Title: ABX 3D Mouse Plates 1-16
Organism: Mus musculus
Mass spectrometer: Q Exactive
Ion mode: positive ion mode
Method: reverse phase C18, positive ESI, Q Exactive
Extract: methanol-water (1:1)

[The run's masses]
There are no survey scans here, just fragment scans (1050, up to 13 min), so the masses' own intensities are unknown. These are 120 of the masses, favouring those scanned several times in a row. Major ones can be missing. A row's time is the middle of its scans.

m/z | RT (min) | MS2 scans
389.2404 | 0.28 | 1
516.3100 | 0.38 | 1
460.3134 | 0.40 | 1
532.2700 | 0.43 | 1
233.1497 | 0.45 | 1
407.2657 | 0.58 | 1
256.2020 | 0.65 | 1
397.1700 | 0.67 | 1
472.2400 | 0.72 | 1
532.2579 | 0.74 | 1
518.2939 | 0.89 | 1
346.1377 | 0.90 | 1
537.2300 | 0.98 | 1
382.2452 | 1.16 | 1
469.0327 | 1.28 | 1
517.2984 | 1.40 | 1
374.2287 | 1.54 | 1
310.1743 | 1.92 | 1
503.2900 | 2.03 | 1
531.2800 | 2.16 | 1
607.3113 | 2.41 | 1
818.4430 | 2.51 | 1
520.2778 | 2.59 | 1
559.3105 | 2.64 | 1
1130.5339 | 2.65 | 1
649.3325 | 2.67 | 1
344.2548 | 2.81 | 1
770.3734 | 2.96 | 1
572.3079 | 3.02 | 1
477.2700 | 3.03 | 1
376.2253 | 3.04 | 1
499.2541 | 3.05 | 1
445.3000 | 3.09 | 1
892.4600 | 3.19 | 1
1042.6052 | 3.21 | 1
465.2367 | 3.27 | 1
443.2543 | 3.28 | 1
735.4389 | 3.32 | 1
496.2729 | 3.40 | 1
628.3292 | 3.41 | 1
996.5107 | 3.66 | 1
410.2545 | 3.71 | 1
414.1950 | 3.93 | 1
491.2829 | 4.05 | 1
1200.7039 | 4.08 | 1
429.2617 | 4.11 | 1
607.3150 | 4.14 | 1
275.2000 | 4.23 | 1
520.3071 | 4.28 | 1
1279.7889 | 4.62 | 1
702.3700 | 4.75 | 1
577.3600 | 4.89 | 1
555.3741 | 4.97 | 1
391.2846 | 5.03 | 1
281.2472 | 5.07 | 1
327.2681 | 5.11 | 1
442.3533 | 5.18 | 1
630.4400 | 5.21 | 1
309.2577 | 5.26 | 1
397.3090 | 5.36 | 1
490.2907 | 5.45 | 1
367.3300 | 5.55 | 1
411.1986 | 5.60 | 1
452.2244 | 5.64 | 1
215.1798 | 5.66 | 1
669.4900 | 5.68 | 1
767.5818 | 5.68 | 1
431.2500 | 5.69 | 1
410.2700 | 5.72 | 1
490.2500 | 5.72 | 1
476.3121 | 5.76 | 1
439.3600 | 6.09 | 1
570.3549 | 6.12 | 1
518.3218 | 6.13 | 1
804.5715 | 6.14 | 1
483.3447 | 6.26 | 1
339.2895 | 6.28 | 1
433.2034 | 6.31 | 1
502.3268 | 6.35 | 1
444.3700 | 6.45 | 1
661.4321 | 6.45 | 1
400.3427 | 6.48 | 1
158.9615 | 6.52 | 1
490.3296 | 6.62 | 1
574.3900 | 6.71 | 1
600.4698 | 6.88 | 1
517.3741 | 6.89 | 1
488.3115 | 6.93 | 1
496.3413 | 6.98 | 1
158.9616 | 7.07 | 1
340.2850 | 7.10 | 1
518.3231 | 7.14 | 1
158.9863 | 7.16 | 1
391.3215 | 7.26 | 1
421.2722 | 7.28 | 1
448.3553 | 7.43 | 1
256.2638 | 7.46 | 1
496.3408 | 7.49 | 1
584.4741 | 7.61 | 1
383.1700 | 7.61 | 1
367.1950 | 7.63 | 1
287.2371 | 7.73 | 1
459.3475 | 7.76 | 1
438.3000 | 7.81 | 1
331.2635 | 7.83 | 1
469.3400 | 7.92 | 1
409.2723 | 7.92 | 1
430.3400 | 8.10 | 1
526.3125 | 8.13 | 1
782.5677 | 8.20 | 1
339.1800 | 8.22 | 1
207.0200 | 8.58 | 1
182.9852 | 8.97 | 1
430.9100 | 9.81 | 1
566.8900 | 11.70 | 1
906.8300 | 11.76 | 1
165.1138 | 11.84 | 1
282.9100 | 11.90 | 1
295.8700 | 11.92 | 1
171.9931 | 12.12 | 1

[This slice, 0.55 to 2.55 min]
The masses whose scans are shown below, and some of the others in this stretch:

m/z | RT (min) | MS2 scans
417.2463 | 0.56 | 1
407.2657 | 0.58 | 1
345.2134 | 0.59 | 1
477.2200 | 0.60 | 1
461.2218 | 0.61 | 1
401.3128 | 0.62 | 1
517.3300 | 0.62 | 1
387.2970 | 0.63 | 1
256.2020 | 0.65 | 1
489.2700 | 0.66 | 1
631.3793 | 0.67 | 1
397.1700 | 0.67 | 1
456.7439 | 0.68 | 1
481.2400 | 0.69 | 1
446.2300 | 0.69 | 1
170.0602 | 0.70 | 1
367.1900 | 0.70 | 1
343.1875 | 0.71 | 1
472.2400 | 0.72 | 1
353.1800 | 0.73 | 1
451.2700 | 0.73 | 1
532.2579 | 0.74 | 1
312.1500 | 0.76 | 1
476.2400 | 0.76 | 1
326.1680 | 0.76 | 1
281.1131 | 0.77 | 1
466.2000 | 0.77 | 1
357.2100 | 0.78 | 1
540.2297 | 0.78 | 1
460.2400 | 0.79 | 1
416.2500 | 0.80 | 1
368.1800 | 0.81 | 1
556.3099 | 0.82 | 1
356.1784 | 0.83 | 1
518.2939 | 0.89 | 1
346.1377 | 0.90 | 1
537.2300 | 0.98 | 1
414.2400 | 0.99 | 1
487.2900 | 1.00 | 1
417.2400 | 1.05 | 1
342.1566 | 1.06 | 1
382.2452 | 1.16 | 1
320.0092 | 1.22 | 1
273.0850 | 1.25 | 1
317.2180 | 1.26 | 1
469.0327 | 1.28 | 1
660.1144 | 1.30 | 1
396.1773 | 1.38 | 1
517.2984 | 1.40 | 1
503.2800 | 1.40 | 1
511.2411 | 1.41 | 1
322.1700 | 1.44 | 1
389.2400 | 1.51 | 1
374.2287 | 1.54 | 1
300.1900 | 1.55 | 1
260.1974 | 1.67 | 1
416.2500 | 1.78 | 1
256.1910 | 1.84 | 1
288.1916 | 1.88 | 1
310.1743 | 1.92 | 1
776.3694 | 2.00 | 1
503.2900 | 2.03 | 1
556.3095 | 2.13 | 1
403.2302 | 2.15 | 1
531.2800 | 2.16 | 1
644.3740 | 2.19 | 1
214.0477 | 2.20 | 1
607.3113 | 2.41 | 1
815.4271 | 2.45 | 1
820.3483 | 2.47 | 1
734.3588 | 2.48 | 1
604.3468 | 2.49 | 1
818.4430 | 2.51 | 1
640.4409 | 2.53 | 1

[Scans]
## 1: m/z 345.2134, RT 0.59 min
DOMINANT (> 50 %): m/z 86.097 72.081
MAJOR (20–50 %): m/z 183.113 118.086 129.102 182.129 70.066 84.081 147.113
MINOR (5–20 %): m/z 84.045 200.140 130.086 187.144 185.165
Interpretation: Tentatively Gln-Val-Val, CC(C)C(NC(=O)C(NC(=O)C(N)CCC(N)=O)C(C)C)C(=O)O or a related isomer (C15H28N4O5, [M+H]+). (p = 0.51).
Structure candidates for C15H28N4O5 [M+H]+, most likely first:
Gln-Val-Val, CC(C)C(NC(=O)C(NC(=O)C(N)CCC(N)=O)C(C)C)C(=O)O 0.39
something else 0.61
Fragment ions:
m/z 200.140 C9H18N3O2+
m/z 187.144 C9H19N2O2+
m/z 185.165 C10H21N2O+
m/z 183.113 C9H15N2O2+
m/z 182.129 C9H16N3O+
m/z 147.113 C6H15N2O2+
m/z 130.086 C6H12NO2+
m/z 129.102 C6H13N2O+
m/z 118.086 C5H12NO2+
m/z 86.097 C5H12N+
m/z 84.081 C5H10N+
m/z 84.045 C4H6NO+
m/z 72.081 C4H10N+
m/z 70.066 C4H8N+

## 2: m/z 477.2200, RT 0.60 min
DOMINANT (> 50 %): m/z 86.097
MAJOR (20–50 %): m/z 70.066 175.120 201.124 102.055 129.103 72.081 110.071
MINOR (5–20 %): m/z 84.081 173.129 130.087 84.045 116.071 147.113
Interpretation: Best ion formula, uncertain: C23H30N6NaO4+. Another ion of the same compound would help confirm this. (p = 0.57).
Fragment ions:
m/z 201.124 C9H17N2O3+
m/z 175.120 C6H15N4O2+
m/z 173.129 C8H17N2O2+
m/z 147.113 C6H15N2O2+
m/z 130.087 C6H12NO2+
m/z 129.103 C6H13N2O+
m/z 116.071 C5H10NO2+
m/z 110.071 C5H8N3+
m/z 102.055 C4H8NO2+
m/z 86.097 C5H12N+
m/z 84.081 C5H10N+
m/z 84.045 C4H6NO+
m/z 72.081 C4H10N+
m/z 70.066 C4H8N+

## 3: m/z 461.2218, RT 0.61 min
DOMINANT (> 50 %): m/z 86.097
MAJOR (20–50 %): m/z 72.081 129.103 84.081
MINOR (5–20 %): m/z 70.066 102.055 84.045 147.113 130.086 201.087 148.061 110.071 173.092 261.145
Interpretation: Ion C19H33N4O9+, likely [M+H]+ of C19H32N4O9; structure open. A better scan would help confirm this. (p = 0.74).
Fragment ions:
m/z 261.145 C11H21N2O5+
m/z 201.087 C8H13N2O4+
m/z 173.092 C7H13N2O3+
m/z 148.061 C5H10NO4+
m/z 147.113 C6H15N2O2+
m/z 130.086 C6H12NO2+
m/z 129.103 C6H13N2O+
m/z 110.071 C5H8N3+
m/z 102.055 C4H8NO2+
m/z 86.097 C5H12N+
m/z 84.081 C5H10N+
m/z 84.045 C4H6NO+
m/z 72.081 C4H10N+
m/z 70.066 C4H8N+

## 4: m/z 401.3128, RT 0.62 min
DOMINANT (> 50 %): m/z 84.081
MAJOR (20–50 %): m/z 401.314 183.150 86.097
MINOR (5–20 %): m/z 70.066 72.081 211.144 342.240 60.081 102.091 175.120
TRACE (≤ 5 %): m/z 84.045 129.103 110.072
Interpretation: Best ion formula, uncertain: C20H41N4O4+. (p = 0.74).
Fragment ions:
m/z 401.314 precursor
m/z 342.240 C17H32N3O4+
m/z 211.144 C11H19N2O2+
m/z 183.150 C10H19N2O+
m/z 175.120 C6H15N4O2+
m/z 129.103 C6H13N2O+
m/z 110.072 C5H8N3+
m/z 102.091 C5H12NO+
m/z 86.097 C5H12N+
m/z 84.081 C5H10N+
m/z 84.045 C4H6NO+
m/z 72.081 C4H10N+
m/z 70.066 C4H8N+
m/z 60.081 C3H10N+

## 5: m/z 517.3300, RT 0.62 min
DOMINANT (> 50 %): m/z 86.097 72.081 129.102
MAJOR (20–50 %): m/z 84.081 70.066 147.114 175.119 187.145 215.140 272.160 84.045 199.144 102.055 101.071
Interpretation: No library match. No formula scored well. Low-mass fragments fit 102.055 C4H8NO2+, 101.071 C4H9N2O+, 86.097 C5H12N+, 84.081 C5H10N+, 84.045 C4H6NO+, 72.081 C4H10N+, 70.066 C4H8N+. Commonly read as 86.097 (leucine or isoleucine immonium), 84.081 (lysine or pipecolate immonium), 84.045 (glutamate or glutamine fragment), though other structures fit.

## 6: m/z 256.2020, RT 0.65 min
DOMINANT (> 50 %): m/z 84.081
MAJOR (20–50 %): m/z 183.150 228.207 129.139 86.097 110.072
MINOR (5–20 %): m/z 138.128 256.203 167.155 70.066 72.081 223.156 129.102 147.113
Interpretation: Best ion formula, uncertain: C13H26N3O2+. (p = 0.71).
Fragment ions:
m/z 256.203 precursor
m/z 228.207 C12H26N3O+
m/z 183.150 C10H19N2O+
m/z 167.155 C10H19N2+
m/z 147.113 C6H15N2O2+
m/z 138.128 C9H16N+
m/z 129.139 C7H17N2+
m/z 129.102 C6H13N2O+
m/z 110.072 C5H8N3+
m/z 86.097 C5H12N+
m/z 84.081 C5H10N+
m/z 72.081 C4H10N+
m/z 70.066 C4H8N+

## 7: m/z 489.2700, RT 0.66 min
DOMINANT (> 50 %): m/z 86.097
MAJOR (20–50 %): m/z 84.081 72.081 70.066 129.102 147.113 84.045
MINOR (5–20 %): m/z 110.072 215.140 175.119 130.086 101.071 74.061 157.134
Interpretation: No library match. No formula scored well. Low-mass fragments fit 157.134 C8H17N2O+, 147.113 C6H15N2O2+, 101.071 C4H9N2O+, 86.097 C5H12N+, 84.081 C5H10N+, 84.045 C4H6NO+, 74.061 C3H8NO+, 72.081 C4H10N+, 70.066 C4H8N+. Commonly read as 86.097 (leucine or isoleucine immonium), 84.081 (lysine or pipecolate immonium), 84.045 (glutamate or glutamine fragment), though other structures fit.

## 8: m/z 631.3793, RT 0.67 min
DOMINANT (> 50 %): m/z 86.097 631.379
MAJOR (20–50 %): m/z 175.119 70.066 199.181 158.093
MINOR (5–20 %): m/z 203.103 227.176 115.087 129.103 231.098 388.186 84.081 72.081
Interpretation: Ion C27H51N8O9+, likely [M+H]+ of C27H50N8O9; structure open. (p = 0.87). Likely class: Polypeptides.
Fragment ions:
m/z 631.379 precursor
m/z 227.176 C12H23N2O2+
m/z 203.103 C8H15N2O4+
m/z 199.181 C11H23N2O+
m/z 175.119 C6H15N4O2+
m/z 158.093 C6H12N3O2+
m/z 129.103 C6H13N2O+
m/z 115.087 C5H11N2O+
m/z 86.097 C5H12N+
m/z 84.081 C5H10N+
m/z 72.081 C4H10N+
m/z 70.066 C4H8N+

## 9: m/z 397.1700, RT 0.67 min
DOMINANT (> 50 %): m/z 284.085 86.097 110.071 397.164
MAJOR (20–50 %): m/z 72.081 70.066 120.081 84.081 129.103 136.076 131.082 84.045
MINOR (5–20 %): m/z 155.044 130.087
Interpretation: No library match. Formula candidates: C21H25N4O2S+ 0.25. Low-mass fragments fit 131.082 C5H11N2O2+, 130.087 C6H12NO2+, 129.103 C6H13N2O+, 120.081 C8H10N+, 110.071 C5H8N3+, 86.097 C5H12N+, 84.081 C5H10N+, 84.045 C4H6NO+, 72.081 C4H10N+, 70.066 C4H8N+. Commonly read as 120.081 (phenylalanine immonium), 110.071 (histidine immonium), 86.097 (leucine or isoleucine immonium), though other structures fit.

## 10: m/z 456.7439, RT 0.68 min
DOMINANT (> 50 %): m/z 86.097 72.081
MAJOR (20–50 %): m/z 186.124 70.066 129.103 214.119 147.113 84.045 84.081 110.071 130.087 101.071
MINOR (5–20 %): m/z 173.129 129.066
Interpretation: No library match. No formula scored well. Low-mass fragments fit 147.113 C6H15N2O2+, 130.087 C6H12NO2+, 129.103 C6H13N2O+, 129.066 C5H9N2O2+, 110.071 C5H8N3+, 101.071 C4H9N2O+, 86.097 C5H12N+, 84.081 C5H10N+, 84.045 C4H6NO+, 72.081 C4H10N+, 70.066 C4H8N+. Commonly read as 110.071 (histidine immonium), 86.097 (leucine or isoleucine immonium), 84.081 (lysine or pipecolate immonium), though other structures fit.

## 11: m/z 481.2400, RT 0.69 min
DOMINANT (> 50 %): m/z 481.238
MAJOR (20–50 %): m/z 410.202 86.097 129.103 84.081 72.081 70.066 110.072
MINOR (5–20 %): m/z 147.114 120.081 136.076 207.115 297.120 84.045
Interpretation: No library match. No formula scored well. Low-mass fragments fit 136.076 C8H10NO+, 129.103 C6H13N2O+, 120.081 C8H10N+, 110.072 C5H8N3+, 86.097 C5H12N+, 84.081 C5H10N+, 84.045 C4H6NO+, 72.081 C4H10N+, 70.066 C4H8N+. Commonly read as 136.076 (tyrosine immonium), 120.081 (phenylalanine immonium), 110.072 (histidine immonium), though other structures fit.

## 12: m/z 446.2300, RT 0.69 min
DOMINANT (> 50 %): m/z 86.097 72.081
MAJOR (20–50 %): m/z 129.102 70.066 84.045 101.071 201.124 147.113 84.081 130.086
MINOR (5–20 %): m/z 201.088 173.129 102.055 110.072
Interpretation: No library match. Formula candidates: C23H32N3O6+ 0.13. Low-mass fragments fit 147.113 C6H15N2O2+, 102.055 C4H8NO2+, 101.071 C4H9N2O+, 86.097 C5H12N+, 84.081 C5H10N+, 84.045 C4H6NO+, 72.081 C4H10N+, 70.066 C4H8N+. Commonly read as 86.097 (leucine or isoleucine immonium), 84.081 (lysine or pipecolate immonium), 84.045 (glutamate or glutamine fragment), though other structures fit.

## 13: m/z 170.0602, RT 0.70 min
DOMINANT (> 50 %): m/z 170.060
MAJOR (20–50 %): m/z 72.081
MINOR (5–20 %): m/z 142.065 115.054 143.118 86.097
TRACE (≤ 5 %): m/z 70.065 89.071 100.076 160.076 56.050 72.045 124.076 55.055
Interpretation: Composition C11H8NO+; not identified further.

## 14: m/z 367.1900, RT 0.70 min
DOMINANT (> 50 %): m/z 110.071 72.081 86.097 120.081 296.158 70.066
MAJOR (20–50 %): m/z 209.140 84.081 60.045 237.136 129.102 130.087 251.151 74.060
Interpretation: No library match. No formula scored well. Low-mass fragments fit 130.087 C6H12NO2+, 120.081 C8H10N+, 110.071 C5H8N3+, 86.097 C5H12N+, 84.081 C5H10N+, 74.060 C3H8NO+, 72.081 C4H10N+, 70.066 C4H8N+, 60.045 C2H6NO+. Commonly read as 120.081 (phenylalanine immonium), 110.071 (histidine immonium), 86.097 (leucine or isoleucine immonium), though other structures fit.

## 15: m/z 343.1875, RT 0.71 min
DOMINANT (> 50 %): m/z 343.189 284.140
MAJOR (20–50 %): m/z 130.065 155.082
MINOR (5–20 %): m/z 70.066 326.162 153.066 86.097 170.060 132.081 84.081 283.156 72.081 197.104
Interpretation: Tentatively NC(N)=NCCCC1NC(=O)C(Cc2c[nH]c3ccccc23)NC1=O or a related isomer (C17H22N6O2, [M+H]+). (p = 0.53). Likely class: Indoles and derivatives.
Fragment ions:
m/z 343.189 precursor
m/z 326.162 C17H20N5O2+
m/z 284.140 C16H18N3O2+
m/z 283.156 C16H19N4O+
m/z 197.104 C8H13N4O2+
m/z 170.060 C11H8NO+
m/z 155.082 C7H11N2O2+
m/z 153.066 C7H9N2O2+
m/z 132.081 C9H10N+
m/z 130.065 C9H8N+
m/z 86.097 C5H12N+
m/z 84.081 C5H10N+
m/z 72.081 C4H10N+
m/z 70.066 C4H8N+

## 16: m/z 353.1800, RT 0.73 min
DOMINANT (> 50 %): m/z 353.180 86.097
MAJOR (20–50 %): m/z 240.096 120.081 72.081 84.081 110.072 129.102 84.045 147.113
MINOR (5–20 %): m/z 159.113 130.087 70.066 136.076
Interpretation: Ion C14H26N4NaO5+, likely [M+Na]+ of C14H26N4O5; structure open. Another ion of the same compound would help confirm this. (p = 0.86).
Fragment ions:
m/z 353.180 precursor
m/z 240.096 C8H15N3NaO4+
m/z 159.113 C7H15N2O2+
m/z 147.113 C6H15N2O2+
m/z 136.076 C8H10NO+
m/z 130.087 C6H12NO2+
m/z 129.102 C6H13N2O+
m/z 120.081 C8H10N+
m/z 110.072 C5H8N3+
m/z 86.097 C5H12N+
m/z 84.081 C5H10N+
m/z 84.045 C4H6NO+
m/z 72.081 C4H10N+
m/z 70.066 C4H8N+

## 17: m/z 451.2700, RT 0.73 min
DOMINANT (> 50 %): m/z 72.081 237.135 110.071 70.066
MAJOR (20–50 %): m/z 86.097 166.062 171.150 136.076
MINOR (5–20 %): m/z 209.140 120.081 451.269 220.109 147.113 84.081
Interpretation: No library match. Formula candidates: C26H35N4O3+ 0.28. Low-mass fragments fit 171.150 C9H19N2O+, 147.113 C6H15N2O2+, 136.076 C8H10NO+, 120.081 C8H10N+, 110.071 C5H8N3+, 86.097 C5H12N+, 84.081 C5H10N+, 72.081 C4H10N+, 70.066 C4H8N+. Commonly read as 136.076 (tyrosine immonium), 120.081 (phenylalanine immonium), 110.071 (histidine immonium), though other structures fit.

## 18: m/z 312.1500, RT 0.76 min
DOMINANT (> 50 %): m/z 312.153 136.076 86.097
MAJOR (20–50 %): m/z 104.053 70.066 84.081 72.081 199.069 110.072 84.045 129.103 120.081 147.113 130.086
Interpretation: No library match. No formula scored well. Low-mass fragments fit 129.103 C6H13N2O+, 120.081 C8H10N+, 86.097 C5H12N+, 84.081 C5H10N+, 84.045 C4H6NO+, 72.081 C4H10N+, 70.066 C4H8N+. Commonly read as 120.081 (phenylalanine immonium), 86.097 (leucine or isoleucine immonium), 84.081 (lysine or pipecolate immonium), though other structures fit.

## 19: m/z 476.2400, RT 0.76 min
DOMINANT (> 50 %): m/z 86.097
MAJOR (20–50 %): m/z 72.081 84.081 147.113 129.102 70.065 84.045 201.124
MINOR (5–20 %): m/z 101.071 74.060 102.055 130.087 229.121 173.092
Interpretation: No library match. Formula candidates: C24H34N3O7+ 0.19. Low-mass fragments fit 173.092 C7H13N2O3+, 147.113 C6H15N2O2+, 130.087 C6H12NO2+, 102.055 C4H8NO2+, 101.071 C4H9N2O+, 86.097 C5H12N+, 84.081 C5H10N+, 84.045 C4H6NO+, 74.060 C3H8NO+, 72.081 C4H10N+, 70.065 C4H8N+. Commonly read as 86.097 (leucine or isoleucine immonium), 84.081 (lysine or pipecolate immonium), 84.045 (glutamate or glutamine fragment), though other structures fit.

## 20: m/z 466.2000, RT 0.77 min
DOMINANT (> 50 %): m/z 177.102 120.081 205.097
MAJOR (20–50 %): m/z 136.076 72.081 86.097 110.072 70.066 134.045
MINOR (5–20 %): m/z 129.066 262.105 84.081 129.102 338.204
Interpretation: Best ion formula, uncertain: C25H28N3O6+. This spectrum alone may not be enough to confirm it. (p = 0.59).
Structure candidates for C25H27N3O6 [M+H]+, most likely first:
Uroerythrin, C=CC1=C(C)C(=O)N=C1C=c1[nH]c(=Cc2[nH]c(O)c(C)c2CCC(=O)O)c(CCC(=O)O)c1C 0.15
C=CC1=C(C)C(=Cc2[nH]c(C=C3NC(=O)C(C)=C3CCC(=O)O)c(CCC(=O)O)c2C)NC1=O 0.12
something else 0.73
Fragment ions:
m/z 262.105 C9H16N3O6+
m/z 205.097 C11H13N2O2+
m/z 177.102 C10H13N2O+
m/z 136.076 C8H10NO+
m/z 134.045 C4H8NO4+
m/z 129.102 C6H13N2O+
m/z 129.066 C5H9N2O2+
m/z 120.081 C8H10N+
m/z 110.072 C5H8N3+
m/z 86.097 C5H12N+
m/z 84.081 C5H10N+
m/z 72.081 C4H10N+
m/z 70.066 C4H8N+

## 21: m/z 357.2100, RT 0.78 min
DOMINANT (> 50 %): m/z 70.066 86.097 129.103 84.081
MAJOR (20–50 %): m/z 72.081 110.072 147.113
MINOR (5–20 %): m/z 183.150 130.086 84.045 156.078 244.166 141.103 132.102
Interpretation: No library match. No formula scored well. Low-mass fragments fit 141.103 C7H13N2O+, 132.102 C6H14NO2+, 129.103 C6H13N2O+, 86.097 C5H12N+, 84.081 C5H10N+, 84.045 C4H6NO+, 72.081 C4H10N+, 70.066 C4H8N+. Commonly read as 86.097 (leucine or isoleucine immonium), 84.081 (lysine or pipecolate immonium), 84.045 (glutamate or glutamine fragment), though other structures fit.

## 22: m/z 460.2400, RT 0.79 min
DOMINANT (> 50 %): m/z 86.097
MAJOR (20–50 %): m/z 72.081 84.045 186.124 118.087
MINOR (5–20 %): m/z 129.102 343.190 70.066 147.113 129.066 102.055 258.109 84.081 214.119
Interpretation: Ion C19H34N5O8+, likely [M+H]+ of C19H33N5O8; structure open. (p = 0.82).
Fragment ions:
m/z 258.109 C10H16N3O5+
m/z 214.119 C9H16N3O3+
m/z 186.124 C8H16N3O2+
m/z 147.113 C6H15N2O2+
m/z 129.102 C6H13N2O+
m/z 129.066 C5H9N2O2+
m/z 118.087 C5H12NO2+
m/z 102.055 C4H8NO2+
m/z 86.097 C5H12N+
m/z 84.081 C5H10N+
m/z 84.045 C4H6NO+
m/z 72.081 C4H10N+
m/z 70.066 C4H8N+

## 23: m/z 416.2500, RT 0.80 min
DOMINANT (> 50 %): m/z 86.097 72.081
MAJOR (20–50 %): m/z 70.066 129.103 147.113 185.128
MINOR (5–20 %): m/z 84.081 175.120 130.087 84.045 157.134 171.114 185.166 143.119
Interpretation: Best ion formula, uncertain: C18H34N5O6+. (p = 0.69).
Fragment ions:
m/z 185.166 C10H21N2O+
m/z 185.128 C9H17N2O2+
m/z 175.120 C6H15N4O2+
m/z 171.114 C8H15N2O2+
m/z 157.134 C8H17N2O+
m/z 147.113 C6H15N2O2+
m/z 143.119 C7H15N2O+
m/z 130.087 C6H12NO2+
m/z 129.103 C6H13N2O+
m/z 86.097 C5H12N+
m/z 84.081 C5H10N+
m/z 84.045 C4H6NO+
m/z 72.081 C4H10N+
m/z 70.066 C4H8N+

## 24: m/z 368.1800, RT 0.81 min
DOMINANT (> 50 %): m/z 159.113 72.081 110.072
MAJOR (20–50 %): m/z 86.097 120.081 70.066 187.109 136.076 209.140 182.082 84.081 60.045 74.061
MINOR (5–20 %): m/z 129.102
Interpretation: Tentatively Ser-Val-Tyr, CC(C)C(NC(=O)C(N)CO)C(=O)NC(Cc1ccc(O)cc1)C(=O)O or a related isomer (C17H25N3O6, [M+H]+). (p = 0.52).
Structure candidates for C17H25N3O6 [M+H]+, most likely first:
Ser-Val-Tyr, CC(C)C(NC(=O)C(N)CO)C(=O)NC(Cc1ccc(O)cc1)C(=O)O 0.28
Val-Ser-Tyr, CC(C)C(N)C(=O)NC(CO)C(=O)NC(Cc1ccc(O)cc1)C(=O)O 0.05
something else 0.67
Fragment ions:
m/z 209.140 C9H21O5+
m/z 187.109 C8H15N2O3+
m/z 182.082 C9H12NO3+
m/z 159.113 C7H15N2O2+
m/z 136.076 C8H10NO+
m/z 129.102 C6H13N2O+
m/z 120.081 C8H10N+
m/z 110.072 C5H8N3+
m/z 86.097 C5H12N+
m/z 84.081 C5H10N+
m/z 74.061 C3H8NO+
m/z 72.081 C4H10N+
m/z 70.066 C4H8N+
m/z 60.045 C2H6NO+

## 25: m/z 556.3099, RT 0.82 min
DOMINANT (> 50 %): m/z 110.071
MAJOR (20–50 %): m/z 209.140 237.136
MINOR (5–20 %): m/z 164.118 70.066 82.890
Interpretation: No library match. No formula scored well. Low-mass fragments fit 164.118 C9H14N3+, 110.071 C5H8N3+, 70.066 C4H8N+. Commonly read as 110.071 (histidine immonium), though other structures fit.

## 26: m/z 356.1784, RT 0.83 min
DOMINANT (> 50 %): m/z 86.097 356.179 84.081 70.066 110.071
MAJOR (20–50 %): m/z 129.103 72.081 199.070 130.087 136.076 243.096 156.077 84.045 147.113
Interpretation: Ion C14H27N3NaO6+, likely [M+Na]+ of C14H27N3O6; structure open. (p = 0.80).
Fragment ions:
m/z 356.179 precursor
m/z 243.096 C8H16N2NaO5+
m/z 199.070 C6H12N2NaO4+
m/z 156.077 C6H10N3O2+
m/z 147.113 C6H15N2O2+
m/z 136.076 C8H10NO+
m/z 130.087 C6H12NO2+
m/z 129.103 C6H13N2O+
m/z 110.071 C5H8N3+
m/z 86.097 C5H12N+
m/z 84.081 C5H10N+
m/z 84.045 C4H6NO+
m/z 72.081 C4H10N+
m/z 70.066 C4H8N+

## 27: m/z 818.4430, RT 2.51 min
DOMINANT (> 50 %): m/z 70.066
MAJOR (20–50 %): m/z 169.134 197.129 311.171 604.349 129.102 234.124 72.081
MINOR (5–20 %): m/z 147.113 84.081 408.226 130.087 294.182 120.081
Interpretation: Tentatively CC(C)C(N)C(=O)NC(CC(=O)O)C(=O)N1CCCC1C(=O)NC(C(=O)NC(CC(N)=O)C(=O)NC(Cc1ccccc1)C(=O)NC(CCCCN)C(=O)O)C(C)C or a related isomer (C38H59N9O11, [M+H]+). (p = 0.62).
Fragment ions:
m/z 294.182 C15H24N3O3+
m/z 234.124 C12H16N3O2+
m/z 197.129 C10H17N2O2+
m/z 169.134 C9H17N2O+
m/z 147.113 C6H15N2O2+
m/z 130.087 C6H12NO2+
m/z 129.102 C6H13N2O+
m/z 120.081 C8H10N+
m/z 84.081 C5H10N+
m/z 72.081 C4H10N+
m/z 70.066 C4H8N+

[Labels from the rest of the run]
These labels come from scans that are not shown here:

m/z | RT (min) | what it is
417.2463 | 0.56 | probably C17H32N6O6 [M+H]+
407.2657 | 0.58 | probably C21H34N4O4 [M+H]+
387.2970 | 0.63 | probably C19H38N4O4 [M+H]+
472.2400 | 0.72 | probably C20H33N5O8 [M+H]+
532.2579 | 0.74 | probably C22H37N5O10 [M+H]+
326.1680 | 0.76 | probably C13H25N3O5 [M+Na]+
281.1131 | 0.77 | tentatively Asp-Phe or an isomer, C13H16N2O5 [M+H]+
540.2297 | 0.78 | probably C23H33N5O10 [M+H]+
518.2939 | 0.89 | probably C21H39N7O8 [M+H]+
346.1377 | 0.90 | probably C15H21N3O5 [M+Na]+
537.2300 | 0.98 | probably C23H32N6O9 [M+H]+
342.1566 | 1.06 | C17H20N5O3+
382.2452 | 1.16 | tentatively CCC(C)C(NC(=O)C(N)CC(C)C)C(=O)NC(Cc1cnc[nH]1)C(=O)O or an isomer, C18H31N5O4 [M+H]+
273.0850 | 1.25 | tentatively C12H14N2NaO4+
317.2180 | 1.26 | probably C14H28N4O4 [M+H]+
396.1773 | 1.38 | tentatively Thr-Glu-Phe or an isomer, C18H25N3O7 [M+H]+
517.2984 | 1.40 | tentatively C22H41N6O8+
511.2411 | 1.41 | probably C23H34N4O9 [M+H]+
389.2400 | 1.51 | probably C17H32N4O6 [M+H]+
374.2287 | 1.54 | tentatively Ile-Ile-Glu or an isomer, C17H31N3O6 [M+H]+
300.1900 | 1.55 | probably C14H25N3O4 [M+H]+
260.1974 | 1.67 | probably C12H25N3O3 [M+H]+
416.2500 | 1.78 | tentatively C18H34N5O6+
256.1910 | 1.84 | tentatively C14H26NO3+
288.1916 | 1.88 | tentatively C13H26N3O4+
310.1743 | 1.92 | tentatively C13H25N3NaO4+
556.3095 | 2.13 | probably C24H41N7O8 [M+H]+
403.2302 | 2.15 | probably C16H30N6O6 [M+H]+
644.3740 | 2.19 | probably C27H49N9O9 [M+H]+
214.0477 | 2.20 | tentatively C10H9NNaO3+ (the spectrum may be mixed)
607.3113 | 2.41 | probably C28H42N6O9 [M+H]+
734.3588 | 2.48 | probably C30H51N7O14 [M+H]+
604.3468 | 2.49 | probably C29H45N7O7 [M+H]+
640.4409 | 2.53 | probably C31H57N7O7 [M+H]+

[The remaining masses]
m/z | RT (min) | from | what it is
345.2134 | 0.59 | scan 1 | tentatively Gln-Val-Val or an isomer, C15H28N4O5 [M+H]+
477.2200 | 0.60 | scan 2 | tentatively C23H30N6NaO4+
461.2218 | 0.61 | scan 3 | probably C19H32N4O9 [M+H]+
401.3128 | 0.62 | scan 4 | tentatively C20H41N4O4+
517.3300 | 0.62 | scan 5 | not assigned
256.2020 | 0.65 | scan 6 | tentatively C13H26N3O2+
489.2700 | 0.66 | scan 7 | not assigned
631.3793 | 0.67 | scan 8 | probably C27H50N8O9 [M+H]+
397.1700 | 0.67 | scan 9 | not assigned
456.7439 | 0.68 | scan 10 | not assigned
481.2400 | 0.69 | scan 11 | not assigned
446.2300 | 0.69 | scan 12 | not assigned
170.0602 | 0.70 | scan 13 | probably C11H8NO+
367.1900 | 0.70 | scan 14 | not assigned
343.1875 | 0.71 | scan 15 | tentatively NC(N)=NCCCC1NC(=O)C(Cc2c[nH]c3ccccc23)NC1=O or an isomer, C17H22N6O2 [M+H]+
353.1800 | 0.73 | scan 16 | probably C14H26N4O5 [M+Na]+
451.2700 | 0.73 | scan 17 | not assigned
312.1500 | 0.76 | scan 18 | not assigned
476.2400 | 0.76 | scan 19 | not assigned
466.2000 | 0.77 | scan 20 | tentatively C25H28N3O6+
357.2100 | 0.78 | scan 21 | not assigned
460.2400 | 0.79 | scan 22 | probably C19H33N5O8 [M+H]+
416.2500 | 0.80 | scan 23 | tentatively C18H34N5O6+
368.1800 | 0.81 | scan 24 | tentatively Ser-Val-Tyr or an isomer, C17H25N3O6 [M+H]+
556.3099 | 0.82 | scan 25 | not assigned
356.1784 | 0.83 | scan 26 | probably C14H27N3O6 [M+Na]+
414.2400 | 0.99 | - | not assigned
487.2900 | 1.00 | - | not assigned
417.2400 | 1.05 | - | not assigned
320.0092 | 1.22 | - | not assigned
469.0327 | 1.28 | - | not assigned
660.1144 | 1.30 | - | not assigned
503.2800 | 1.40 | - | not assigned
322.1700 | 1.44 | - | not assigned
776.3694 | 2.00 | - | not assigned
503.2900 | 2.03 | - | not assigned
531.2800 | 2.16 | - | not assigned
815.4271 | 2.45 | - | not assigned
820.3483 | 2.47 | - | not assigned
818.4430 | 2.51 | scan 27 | tentatively CC(C)C(N)C(=O)NC(CC(=O)O)C(=O)N1CCCC1C(=O)NC(C(=O)NC(CC(N)=O)C(=O)NC(Cc1ccccc1)C(=O)NC(CCCCN)C(=O)O)C(C)C or an isomer, C38H59N9O11 [M+H]+